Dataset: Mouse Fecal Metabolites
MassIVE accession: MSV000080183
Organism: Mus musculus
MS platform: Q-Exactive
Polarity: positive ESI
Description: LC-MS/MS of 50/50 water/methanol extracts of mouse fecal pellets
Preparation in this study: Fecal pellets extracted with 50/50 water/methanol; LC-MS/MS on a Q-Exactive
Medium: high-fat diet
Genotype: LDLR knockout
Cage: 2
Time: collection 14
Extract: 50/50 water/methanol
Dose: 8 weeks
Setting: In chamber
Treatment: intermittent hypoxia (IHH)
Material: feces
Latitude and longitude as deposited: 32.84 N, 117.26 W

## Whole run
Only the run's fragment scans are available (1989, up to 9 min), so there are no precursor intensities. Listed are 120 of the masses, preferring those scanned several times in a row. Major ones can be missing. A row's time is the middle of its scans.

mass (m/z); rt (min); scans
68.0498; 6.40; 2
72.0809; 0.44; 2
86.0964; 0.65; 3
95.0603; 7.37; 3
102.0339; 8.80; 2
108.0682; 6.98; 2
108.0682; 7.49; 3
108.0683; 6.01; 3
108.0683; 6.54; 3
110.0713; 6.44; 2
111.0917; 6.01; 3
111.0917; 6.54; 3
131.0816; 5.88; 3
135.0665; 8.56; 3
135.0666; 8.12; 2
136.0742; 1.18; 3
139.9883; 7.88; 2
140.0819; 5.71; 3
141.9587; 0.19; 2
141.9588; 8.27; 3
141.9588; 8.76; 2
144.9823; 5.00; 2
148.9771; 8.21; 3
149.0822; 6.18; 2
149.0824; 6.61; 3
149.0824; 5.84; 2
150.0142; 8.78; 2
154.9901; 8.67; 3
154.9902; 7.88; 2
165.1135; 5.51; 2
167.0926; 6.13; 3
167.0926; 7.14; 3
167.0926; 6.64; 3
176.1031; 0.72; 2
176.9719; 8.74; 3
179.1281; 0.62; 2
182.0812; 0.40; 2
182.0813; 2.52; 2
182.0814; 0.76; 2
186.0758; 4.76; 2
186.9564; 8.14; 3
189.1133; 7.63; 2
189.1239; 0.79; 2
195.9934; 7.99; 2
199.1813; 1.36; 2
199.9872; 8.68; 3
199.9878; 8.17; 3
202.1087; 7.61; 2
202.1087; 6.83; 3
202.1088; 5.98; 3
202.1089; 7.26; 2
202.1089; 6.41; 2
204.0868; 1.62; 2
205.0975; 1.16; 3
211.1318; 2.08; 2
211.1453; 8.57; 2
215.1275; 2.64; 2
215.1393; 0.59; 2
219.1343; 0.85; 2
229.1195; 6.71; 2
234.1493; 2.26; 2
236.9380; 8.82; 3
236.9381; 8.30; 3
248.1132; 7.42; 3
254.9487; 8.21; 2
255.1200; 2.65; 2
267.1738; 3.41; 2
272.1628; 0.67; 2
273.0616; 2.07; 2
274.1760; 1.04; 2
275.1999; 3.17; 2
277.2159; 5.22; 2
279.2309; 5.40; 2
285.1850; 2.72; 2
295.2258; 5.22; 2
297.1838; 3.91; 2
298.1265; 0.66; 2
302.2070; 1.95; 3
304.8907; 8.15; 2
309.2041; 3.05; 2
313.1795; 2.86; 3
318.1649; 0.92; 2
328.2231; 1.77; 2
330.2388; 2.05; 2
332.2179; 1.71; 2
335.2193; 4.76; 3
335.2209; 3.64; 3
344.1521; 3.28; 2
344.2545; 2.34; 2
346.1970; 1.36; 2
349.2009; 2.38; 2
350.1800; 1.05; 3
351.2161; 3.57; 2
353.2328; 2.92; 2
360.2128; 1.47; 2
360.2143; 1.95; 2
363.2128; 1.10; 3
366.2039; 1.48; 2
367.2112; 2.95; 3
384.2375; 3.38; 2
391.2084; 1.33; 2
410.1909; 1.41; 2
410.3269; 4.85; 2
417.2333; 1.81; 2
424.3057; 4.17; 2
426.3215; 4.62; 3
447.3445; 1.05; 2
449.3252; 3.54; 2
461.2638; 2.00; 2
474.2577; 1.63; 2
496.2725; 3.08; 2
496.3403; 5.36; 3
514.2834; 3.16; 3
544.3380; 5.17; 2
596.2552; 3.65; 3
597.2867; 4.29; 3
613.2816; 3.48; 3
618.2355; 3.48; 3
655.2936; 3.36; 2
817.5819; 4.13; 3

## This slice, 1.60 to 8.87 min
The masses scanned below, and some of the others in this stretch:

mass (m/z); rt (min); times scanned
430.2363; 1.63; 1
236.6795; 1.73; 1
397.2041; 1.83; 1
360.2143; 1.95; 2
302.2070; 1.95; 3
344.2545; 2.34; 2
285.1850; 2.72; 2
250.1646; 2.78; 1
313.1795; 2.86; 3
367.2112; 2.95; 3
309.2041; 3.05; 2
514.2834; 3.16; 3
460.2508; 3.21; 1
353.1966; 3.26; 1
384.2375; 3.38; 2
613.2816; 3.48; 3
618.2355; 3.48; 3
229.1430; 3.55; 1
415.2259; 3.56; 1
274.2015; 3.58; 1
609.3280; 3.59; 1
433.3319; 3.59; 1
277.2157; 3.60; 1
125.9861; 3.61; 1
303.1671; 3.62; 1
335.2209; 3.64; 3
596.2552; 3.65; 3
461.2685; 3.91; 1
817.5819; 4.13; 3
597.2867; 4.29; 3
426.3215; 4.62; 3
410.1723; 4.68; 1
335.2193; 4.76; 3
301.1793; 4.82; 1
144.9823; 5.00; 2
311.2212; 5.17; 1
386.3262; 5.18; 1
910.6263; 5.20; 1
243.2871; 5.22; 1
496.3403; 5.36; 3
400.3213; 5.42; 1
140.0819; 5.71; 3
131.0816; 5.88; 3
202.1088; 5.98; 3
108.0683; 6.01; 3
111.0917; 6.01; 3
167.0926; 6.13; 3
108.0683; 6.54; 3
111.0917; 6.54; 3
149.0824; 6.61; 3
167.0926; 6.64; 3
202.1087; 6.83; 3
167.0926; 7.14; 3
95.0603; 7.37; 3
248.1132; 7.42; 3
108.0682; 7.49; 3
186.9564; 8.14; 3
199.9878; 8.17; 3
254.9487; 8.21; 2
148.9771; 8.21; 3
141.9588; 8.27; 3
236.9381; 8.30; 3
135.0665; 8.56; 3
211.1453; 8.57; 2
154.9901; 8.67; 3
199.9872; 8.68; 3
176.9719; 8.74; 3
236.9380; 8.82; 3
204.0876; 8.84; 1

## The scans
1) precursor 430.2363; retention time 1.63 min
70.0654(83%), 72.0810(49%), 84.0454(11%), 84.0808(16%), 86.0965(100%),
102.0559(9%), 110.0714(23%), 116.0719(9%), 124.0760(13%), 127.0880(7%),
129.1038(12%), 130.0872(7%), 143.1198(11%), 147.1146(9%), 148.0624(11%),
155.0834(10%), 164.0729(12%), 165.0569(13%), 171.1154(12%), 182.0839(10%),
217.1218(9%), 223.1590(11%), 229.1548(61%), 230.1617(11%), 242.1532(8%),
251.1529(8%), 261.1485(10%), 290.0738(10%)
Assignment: By mass alone: 130.0872 C6H12NO2+, 102.0559 C4H8NO2+, 86.0965 C5H12N+, 84.0808 C5H10N+, 84.0454 C4H6NO+, 72.0810 C4H10N+, 70.0654 C4H8N+. Commonly read as 86.0965 (leucine or isoleucine immonium), 84.0808 (lysine or pipecolate immonium), 70.0654 (proline immonium), though other structures fit.

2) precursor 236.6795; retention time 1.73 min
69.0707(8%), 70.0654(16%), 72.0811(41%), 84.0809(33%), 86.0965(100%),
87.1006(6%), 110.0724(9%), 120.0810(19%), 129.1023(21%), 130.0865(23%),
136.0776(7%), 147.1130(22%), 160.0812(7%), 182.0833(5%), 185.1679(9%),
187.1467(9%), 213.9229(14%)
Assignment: Unknown.

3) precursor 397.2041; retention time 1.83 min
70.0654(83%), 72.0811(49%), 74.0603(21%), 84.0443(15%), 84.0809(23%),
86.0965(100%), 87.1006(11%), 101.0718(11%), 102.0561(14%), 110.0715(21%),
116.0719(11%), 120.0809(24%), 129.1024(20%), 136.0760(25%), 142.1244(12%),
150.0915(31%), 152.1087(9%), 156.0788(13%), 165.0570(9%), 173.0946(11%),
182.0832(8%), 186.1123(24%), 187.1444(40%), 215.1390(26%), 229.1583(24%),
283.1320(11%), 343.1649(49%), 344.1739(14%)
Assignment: By mass alone: 120.0809 C8H10N+, 102.0561 C4H8NO2+, 101.0718 C4H9N2O+, 86.0965 C5H12N+, 84.0809 C5H10N+, 84.0443 C4H6NO+, 74.0603 C3H8NO+, 72.0811 C4H10N+, 70.0654 C4H8N+. Commonly read as 120.0809 (phenylalanine immonium), 86.0965 (leucine or isoleucine immonium), 84.0809 (lysine or pipecolate immonium), though other structures fit.

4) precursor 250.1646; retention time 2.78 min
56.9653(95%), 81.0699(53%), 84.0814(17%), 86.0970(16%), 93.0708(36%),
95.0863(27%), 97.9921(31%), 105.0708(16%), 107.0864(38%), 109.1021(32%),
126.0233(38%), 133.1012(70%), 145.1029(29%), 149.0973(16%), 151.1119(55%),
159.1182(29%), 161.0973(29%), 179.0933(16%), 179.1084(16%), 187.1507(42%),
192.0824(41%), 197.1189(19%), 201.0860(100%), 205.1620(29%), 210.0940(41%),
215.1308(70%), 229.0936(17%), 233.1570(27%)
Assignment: The ion is C11H24NO5+. This ion alone may not settle the call.

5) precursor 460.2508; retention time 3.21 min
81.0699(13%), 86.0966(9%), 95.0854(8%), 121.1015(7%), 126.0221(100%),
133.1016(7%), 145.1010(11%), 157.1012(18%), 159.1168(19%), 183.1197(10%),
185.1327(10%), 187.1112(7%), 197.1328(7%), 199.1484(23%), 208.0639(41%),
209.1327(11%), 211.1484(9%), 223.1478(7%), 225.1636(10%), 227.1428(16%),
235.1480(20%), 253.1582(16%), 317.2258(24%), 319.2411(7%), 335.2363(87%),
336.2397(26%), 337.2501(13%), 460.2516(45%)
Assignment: Ion formula probably C26H38NO4S+.
Annotated peaks: 81.0699 C6H9+ | 86.0966 C5H12N+ | 95.0854 C7H11+ | 121.1015 C9H13+ | 126.0221 C2H8NO3S+ | 133.1016 C10H13+ | 145.1010 C11H13+ | 157.1012 C12H13+ | 159.1168 C12H15+ | 183.1197 C11H19S+ | 185.1327 C14H17+ | 187.1112 C13H15O+ | 197.1328 C15H17+ | 199.1484 C15H19+ | 208.0639 C7H14NO4S+ | 209.1327 C16H17+ | 211.1484 C16H19+ | 223.1478 C17H19+ | 225.1636 C17H21+ | 227.1428 C16H19O+ | 235.1480 C18H19+ | 253.1582 C18H21O+ | 317.2258 C24H29+ | 319.2411 C24H31+ | 335.2363 C24H31O+ | 460.2516 precursor

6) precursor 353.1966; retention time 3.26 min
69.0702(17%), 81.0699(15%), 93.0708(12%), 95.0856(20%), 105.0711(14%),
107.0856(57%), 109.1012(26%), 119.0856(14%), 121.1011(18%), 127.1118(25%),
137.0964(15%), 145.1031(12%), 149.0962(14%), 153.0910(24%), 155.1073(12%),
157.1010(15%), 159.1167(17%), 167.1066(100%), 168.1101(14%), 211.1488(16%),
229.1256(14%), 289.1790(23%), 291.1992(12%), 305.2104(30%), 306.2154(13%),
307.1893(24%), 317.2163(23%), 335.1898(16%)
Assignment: Likely formula C19H28O6 ([M+H]+, ion C19H29O6+).
Annotated peaks: 69.0702 C5H9+ | 81.0699 C6H9+ | 93.0708 C7H9+ | 95.0856 C7H11+ | 107.0856 C8H11+ | 109.1012 C8H13+ | 119.0856 C9H11+ | 121.1011 C9H13+ | 127.1118 C8H15O+ | 137.0964 C9H13O+ | 149.0962 C10H13O+ | 153.0910 C9H13O2+ | 155.1073 C9H15O2+ | 157.1010 C12H13+ | 159.1167 C12H15+ | 167.1066 C10H15O2+ | 211.1488 C16H19+ | 289.1790 C18H25O3+ | 307.1893 C18H27O4+

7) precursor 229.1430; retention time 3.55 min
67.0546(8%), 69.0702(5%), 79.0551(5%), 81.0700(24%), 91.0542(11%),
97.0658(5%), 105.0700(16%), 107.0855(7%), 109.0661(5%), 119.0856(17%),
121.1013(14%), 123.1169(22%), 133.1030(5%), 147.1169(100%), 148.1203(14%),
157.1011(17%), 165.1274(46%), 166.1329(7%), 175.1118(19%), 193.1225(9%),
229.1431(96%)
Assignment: Probably FA 12:2;O2, C12H20O4, as [M+H]+.
Annotated peaks: 67.0546 C5H7+ | 69.0702 C5H9+ | 79.0551 C6H7+ | 81.0700 C6H9+ | 91.0542 C7H7+ | 97.0658 C6H9O+ | 105.0700 C8H9+ | 107.0855 C8H11+ | 119.0856 C9H11+ | 121.1013 C9H13+ | 123.1169 C9H15+ | 147.1169 C11H15+ | 157.1011 C12H13+ | 165.1274 C11H17O+ | 175.1118 C12H15O+ | 193.1225 C12H17O2+ | 229.1431 precursor

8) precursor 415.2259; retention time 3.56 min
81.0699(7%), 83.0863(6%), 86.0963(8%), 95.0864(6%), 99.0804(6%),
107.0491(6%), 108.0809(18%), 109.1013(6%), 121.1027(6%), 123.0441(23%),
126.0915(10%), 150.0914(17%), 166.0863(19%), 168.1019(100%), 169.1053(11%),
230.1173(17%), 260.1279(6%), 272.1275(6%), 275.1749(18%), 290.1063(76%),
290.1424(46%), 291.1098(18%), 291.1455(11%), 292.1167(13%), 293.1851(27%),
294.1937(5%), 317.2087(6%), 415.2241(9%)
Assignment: Ion formula probably C23H31N2O5+. A better scan would help confirm this.
Annotated peaks: 81.0699 C6H9+ | 83.0863 C6H11+ | 86.0963 C5H12N+ | 95.0864 C7H11+ | 99.0804 C6H11O+ | 107.0491 C7H7O+ | 108.0809 C7H10N+ | 109.1013 C8H13+ | 123.0441 C7H7O2+ | 126.0915 C7H12NO+ | 150.0914 C9H12NO+ | 166.0863 C9H12NO2+ | 168.1019 C9H14NO2+ | 230.1173 C14H16NO2+ | 260.1279 C15H18NO3+ | 272.1275 C16H18NO3+ | 275.1749 C16H23N2O2+ | 292.1167 C15H18NO5+ | 293.1851 C16H25N2O3+ | 415.2241 precursor

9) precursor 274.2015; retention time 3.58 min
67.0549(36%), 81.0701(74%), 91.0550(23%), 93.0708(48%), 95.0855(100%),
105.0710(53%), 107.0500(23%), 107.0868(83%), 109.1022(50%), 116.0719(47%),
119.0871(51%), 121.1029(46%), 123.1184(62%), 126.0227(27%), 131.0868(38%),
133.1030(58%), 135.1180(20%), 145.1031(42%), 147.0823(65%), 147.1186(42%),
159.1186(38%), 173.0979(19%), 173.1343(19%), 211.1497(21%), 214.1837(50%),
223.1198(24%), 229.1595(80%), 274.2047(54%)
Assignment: By mass alone: 109.1022 C8H13+, 95.0855 C7H11+, 81.0701 C6H9+, 67.0549 C5H7+.

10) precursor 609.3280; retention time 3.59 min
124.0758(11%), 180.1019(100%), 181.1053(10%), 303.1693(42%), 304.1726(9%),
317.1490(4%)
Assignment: Ion formula probably C33H45N4O7+. Likely class: Tetrapyrroles and derivatives.
Annotated peaks: 124.0758 C7H10NO+ | 180.1019 C10H14NO2+ | 303.1693 C17H23N2O3+ | 317.1490 C17H21N2O4+

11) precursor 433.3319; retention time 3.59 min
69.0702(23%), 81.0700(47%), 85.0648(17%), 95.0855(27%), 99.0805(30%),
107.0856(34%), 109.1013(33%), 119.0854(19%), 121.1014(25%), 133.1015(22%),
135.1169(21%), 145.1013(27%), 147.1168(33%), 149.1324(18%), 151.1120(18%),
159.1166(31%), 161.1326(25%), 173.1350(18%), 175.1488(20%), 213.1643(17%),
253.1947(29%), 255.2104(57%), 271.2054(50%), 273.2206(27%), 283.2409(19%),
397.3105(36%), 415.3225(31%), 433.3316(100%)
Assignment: Mass differences fit H2O to 415.3225, 2 H2O to 397.3105. By mass alone: 161.1326 C12H17+, 159.1166 C12H15+, 149.1324 C11H17+, 147.1168 C11H15+, 145.1013 C11H13+, 135.1169 C10H15+, 133.1015 C10H13+, 121.1014 C9H13+, 119.0854 C9H11+, 109.1013 C8H13+, 107.0856 C8H11+, 95.0855 C7H11+, 81.0700 C6H9+, 69.0702 C5H9+.

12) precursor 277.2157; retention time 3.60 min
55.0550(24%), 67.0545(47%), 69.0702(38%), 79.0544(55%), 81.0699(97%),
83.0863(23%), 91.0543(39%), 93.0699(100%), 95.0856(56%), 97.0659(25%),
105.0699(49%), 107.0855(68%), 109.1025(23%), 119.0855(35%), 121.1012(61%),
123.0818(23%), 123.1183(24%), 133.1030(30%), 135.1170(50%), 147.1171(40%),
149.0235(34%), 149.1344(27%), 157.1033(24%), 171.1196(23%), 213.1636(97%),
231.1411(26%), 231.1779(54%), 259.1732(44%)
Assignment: Tentative formulas, best first: C18H29O2+, score 0.79. If C18H29O2+: fragment formulas: 213.1636 C16H21+, 147.1171 C11H15+, 135.1170 C10H15+, 121.1012 C9H13+, 119.0855 C9H11+, 107.0855 C8H11+, 105.0699 C8H9+, 97.0659 C6H9O+, 95.0856 C7H11+, 93.0699 C7H9+, 91.0543 C7H7+, 83.0863 C6H11+, 81.0699 C6H9+, 79.0544 C6H7+, 69.0702 C5H9+, 67.0545 C5H7+, 55.0550 C4H7+.

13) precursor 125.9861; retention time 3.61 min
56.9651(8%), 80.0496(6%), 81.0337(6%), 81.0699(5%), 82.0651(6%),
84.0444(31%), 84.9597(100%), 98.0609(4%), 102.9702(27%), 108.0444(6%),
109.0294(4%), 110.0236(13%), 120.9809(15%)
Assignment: Likely calcium adduct ion: CaC3H4NO2+.

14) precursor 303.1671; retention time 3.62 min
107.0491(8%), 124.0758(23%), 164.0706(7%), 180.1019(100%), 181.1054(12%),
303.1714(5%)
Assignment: Likely formula C17H22N2O3 ([M+H]+, ion C17H23N2O3+).
Annotated peaks: 107.0491 C7H7O+ | 124.0758 C7H10NO+ | 164.0706 C9H10NO2+ | 180.1019 C10H14NO2+ | 303.1714 precursor

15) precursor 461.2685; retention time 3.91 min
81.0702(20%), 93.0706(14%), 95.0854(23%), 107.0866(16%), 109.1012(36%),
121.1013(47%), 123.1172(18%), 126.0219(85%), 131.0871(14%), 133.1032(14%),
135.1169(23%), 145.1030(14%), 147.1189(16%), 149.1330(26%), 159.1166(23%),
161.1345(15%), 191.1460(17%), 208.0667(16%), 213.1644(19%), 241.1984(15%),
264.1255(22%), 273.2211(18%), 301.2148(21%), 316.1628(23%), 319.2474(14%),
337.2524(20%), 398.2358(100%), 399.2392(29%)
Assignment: The ion is C22H41N2O6S+. This ion alone may not settle the call.
Annotated peaks: 81.0702 C6H9+ | 93.0706 C7H9+ | 95.0854 C7H11+ | 107.0866 C8H11+ | 109.1012 C8H13+ | 121.1013 C9H13+ | 123.1172 C9H15+ | 126.0219 C2H8NO3S+ | 135.1169 C10H15+ | 149.1330 C11H17+ | 159.1166 C12H15+ | 191.1460 C10H23OS+ | 208.0667 C10H12N2OS+• | 213.1644 C16H21+ | 241.1984 C15H29S+ | 264.1255 C11H22NO4S+ | 273.2211 C19H29O+ | 301.2148 C20H29O2+ | 316.1628 C14H24N2O6+• | 337.2524 C16H37N2O3S+ | 398.2358 C21H36NO4S+

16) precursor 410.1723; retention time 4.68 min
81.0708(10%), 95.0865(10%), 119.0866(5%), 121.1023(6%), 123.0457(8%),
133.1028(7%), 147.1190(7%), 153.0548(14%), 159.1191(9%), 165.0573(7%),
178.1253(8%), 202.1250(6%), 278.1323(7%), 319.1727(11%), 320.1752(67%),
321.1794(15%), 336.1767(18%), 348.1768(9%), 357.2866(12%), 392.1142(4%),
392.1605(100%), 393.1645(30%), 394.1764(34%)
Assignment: Formula C23H24FN3OS ([M+H]+), rings plus double bonds: 13. No structure assigned.
Annotated peaks: 81.0708 C6H9+ | 95.0865 C7H11+ | 133.1028 C7H14FO+ | 147.1190 C8H16FO+ | 159.1191 C9H16FO+ | 320.1752 C20H22N3O+ | 336.1767 C22H23FNO+ | 348.1768 C23H23FNO+ | 392.1605 C23H23FN3S+

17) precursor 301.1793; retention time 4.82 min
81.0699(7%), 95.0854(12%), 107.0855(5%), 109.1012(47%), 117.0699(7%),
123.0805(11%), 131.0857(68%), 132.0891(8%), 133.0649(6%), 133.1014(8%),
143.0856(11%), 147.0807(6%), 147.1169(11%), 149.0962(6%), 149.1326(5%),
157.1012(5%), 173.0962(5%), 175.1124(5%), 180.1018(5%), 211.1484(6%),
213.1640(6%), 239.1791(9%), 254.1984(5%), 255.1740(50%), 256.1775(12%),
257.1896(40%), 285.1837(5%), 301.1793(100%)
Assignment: Ion formula probably C19H25O3+. May be an in-source fragment.
Annotated peaks: 81.0699 C6H9+ | 95.0854 C7H11+ | 107.0855 C8H11+ | 109.1012 C8H13+ | 117.0699 C9H9+ | 123.0805 C8H11O+ | 131.0857 C10H11+ | 133.0649 C9H9O+ | 133.1014 C10H13+ | 143.0856 C11H11+ | 147.0807 C10H11O+ | 147.1169 C11H15+ | 149.0962 C10H13O+ | 149.1326 C11H17+ | 157.1012 C12H13+ | 173.0962 C12H13O+ | 175.1124 C12H15O+ | 211.1484 C16H19+ | 213.1640 C16H21+ | 239.1791 C18H23+ | 255.1740 C18H23O+ | 257.1896 C18H25O+ | 301.1793 precursor

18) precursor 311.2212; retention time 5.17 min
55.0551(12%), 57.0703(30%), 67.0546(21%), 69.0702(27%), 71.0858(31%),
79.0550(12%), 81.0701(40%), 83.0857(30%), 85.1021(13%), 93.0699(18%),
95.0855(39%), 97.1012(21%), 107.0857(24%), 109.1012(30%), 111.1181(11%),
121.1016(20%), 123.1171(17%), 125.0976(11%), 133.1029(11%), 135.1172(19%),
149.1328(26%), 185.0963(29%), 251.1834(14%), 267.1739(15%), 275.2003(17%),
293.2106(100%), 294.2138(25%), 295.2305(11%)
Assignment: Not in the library, but it fragments like FA 18:2;O offset by +13.9793 = +O -H2. Ion C18H31O4+, neutral C18H30O4. Treat the relationship as a lead only.
Annotated peaks: 55.0551 C4H7+ | 57.0703 C4H9+ | 67.0546 C5H7+ | 69.0702 C5H9+ | 71.0858 C5H11+ | 79.0550 C6H7+ | 81.0701 C6H9+ | 83.0857 C6H11+ | 85.1021 C6H13+ | 93.0699 C7H9+ | 95.0855 C7H11+ | 97.1012 C7H13+ | 107.0857 C8H11+ | 109.1012 C8H13+ | 121.1016 C9H13+ | 123.1171 C9H15+ | 135.1172 C10H15+ | 149.1328 C11H17+ | 275.2003 C18H27O2+ | 293.2106 C18H29O3+

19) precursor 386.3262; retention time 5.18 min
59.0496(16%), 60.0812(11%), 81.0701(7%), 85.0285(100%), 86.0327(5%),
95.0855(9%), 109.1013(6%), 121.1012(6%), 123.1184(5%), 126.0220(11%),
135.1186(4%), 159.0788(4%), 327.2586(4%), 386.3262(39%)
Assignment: The ion is C22H44NO4+. Likely class: Fatty Acyls.
Annotated peaks: 59.0496 C3H7O+ | 60.0812 C3H10N+ | 81.0701 C6H9+ | 85.0285 C4H5O2+ | 95.0855 C7H11+ | 109.1013 C8H13+ | 121.1012 C9H13+ | 386.3262 precursor

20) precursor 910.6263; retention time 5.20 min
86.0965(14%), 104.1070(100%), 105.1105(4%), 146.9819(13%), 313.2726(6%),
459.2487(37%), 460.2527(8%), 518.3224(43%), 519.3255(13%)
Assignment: By mass alone: 104.1070 C5H14NO+, 86.0965 C5H12N+. Commonly read as 104.1070 (choline), though other structures fit.

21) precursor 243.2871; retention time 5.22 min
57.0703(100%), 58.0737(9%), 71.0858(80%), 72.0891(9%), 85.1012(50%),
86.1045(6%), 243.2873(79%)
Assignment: The ion is C16H36N+. Likely class: Organonitrogen compounds. What was isolated is the M+1 isotope of that ion.

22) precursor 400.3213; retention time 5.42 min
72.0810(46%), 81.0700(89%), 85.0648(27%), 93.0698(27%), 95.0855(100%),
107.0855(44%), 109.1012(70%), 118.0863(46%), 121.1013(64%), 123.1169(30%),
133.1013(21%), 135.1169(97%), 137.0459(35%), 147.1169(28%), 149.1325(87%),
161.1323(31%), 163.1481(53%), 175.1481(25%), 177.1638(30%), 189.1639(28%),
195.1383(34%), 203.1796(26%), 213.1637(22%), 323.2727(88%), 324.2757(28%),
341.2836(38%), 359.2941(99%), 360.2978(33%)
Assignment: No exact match. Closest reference: a known compound, CC(CCC(=O)O)C1CCC2C3CCC4CC(NCC(=O)O)CCC4(C)C3CCC12C ([M+H]+ 434.3265), shifted by -34.0055 (-H2O2). Formula C26H41NO2, [M+H]+. Treat the relationship as a lead only.
Annotated peaks: 81.0700 C6H9+ | 93.0698 C7H9+ | 95.0855 C7H11+ | 107.0855 C8H11+ | 109.1012 C8H13+ | 121.1013 C9H13+ | 123.1169 C9H15+ | 133.1013 C10H13+ | 135.1169 C10H15+ | 147.1169 C11H15+ | 149.1325 C11H17+ | 161.1323 C12H17+ | 163.1481 C12H19+ | 175.1481 C13H19+ | 177.1638 C13H21+ | 189.1639 C14H21+ | 195.1383 C12H19O2+ | 203.1796 C15H23+ | 213.1637 C16H21+ | 323.2727 C24H35+ | 341.2836 C24H37O+ | 359.2941 C24H39O2+

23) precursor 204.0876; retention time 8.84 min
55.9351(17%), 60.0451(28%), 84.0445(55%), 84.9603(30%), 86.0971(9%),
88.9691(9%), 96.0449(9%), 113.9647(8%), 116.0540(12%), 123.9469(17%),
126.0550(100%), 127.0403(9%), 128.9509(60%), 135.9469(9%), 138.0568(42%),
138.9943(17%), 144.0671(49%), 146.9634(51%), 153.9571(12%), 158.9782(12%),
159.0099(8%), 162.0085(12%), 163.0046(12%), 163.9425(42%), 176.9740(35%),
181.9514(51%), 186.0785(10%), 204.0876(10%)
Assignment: [M+H-H2O]+ of C8H15NO6; a weak lead is N-acetylglucosamine, CC(=O)NC1C(O)OC(CO)C(O)C1O or something close to it. Some main peaks are unassigned, so the spectrum may be mixed.

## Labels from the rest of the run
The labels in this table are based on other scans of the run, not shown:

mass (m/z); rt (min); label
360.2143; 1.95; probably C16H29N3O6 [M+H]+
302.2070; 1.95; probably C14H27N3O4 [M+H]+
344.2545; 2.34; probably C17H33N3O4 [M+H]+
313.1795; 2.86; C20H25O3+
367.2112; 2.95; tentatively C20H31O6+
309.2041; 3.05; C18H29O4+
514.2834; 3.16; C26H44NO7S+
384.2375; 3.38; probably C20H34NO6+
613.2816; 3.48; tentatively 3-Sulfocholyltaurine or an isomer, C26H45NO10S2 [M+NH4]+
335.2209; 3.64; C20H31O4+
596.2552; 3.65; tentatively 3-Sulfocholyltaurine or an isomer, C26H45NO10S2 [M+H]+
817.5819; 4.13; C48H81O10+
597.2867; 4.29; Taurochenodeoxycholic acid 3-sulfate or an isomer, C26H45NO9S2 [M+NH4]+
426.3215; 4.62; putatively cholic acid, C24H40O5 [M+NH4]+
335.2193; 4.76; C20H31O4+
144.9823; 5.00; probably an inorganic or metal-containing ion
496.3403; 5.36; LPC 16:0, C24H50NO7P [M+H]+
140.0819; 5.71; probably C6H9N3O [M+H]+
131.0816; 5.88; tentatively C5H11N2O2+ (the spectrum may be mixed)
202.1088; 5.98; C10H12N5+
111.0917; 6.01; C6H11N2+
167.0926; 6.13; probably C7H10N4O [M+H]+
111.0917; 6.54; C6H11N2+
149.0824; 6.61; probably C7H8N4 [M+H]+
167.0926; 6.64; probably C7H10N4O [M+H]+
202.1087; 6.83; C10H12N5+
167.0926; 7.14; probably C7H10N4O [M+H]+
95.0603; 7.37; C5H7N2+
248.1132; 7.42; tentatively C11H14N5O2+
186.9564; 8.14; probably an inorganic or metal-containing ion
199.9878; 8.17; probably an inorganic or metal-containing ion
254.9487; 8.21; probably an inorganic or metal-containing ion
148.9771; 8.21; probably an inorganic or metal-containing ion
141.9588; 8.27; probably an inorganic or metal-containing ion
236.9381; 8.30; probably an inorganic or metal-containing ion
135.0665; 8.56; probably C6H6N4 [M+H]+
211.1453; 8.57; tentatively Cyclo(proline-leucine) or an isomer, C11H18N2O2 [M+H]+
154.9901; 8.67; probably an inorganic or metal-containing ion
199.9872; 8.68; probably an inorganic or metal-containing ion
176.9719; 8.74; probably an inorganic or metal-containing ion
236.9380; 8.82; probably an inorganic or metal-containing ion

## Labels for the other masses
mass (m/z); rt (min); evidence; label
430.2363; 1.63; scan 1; unknown
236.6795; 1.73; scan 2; unknown
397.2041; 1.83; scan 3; unknown
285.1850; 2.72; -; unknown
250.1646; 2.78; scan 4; probably C11H24NO5+
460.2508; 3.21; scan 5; tentatively C26H38NO4S+
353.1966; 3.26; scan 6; probably C19H28O6 [M+H]+
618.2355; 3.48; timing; probably [M+Na]+ of the molecule that gives 613.2816 (tentatively 3-Sulfocholyltaurine or an isomer)
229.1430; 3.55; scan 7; likely FA 12:2;O2, C12H20O4 [M+H]+
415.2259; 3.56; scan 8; tentatively C23H31N2O5+
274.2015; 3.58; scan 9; unknown
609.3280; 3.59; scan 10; tentatively C33H45N4O7+
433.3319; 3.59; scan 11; unknown
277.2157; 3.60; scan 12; unknown
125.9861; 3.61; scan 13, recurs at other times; probably a calcium adduct ion (perhaps background, or a peak's tail)
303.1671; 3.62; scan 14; probably C17H22N2O3 [M+H]+
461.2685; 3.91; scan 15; probably C22H41N2O6S+
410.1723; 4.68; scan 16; probably C23H24FN3OS [M+H]+
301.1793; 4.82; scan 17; tentatively C19H25O3+
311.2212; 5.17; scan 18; C18H31O4+
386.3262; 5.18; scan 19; C22H44NO4+
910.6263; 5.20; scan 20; unknown
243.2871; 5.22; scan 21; perhaps an isotope peak of C16H36N+
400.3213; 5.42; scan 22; probably C26H41NO2 [M+H]+
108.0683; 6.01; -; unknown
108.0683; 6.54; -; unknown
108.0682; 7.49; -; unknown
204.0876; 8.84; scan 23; tentatively N-acetylglucosamine or an isomer, C8H15NO6 [M+H-H2O]+ (the spectrum may be mixed)

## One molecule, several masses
- At 3.48 min, 2 masses probably come from one molecule, tentatively 3-Sulfocholyltaurine or an isomer (C26H45NO10S2): 613.2816 [M+NH4]+ and 618.2355 [M+Na]+.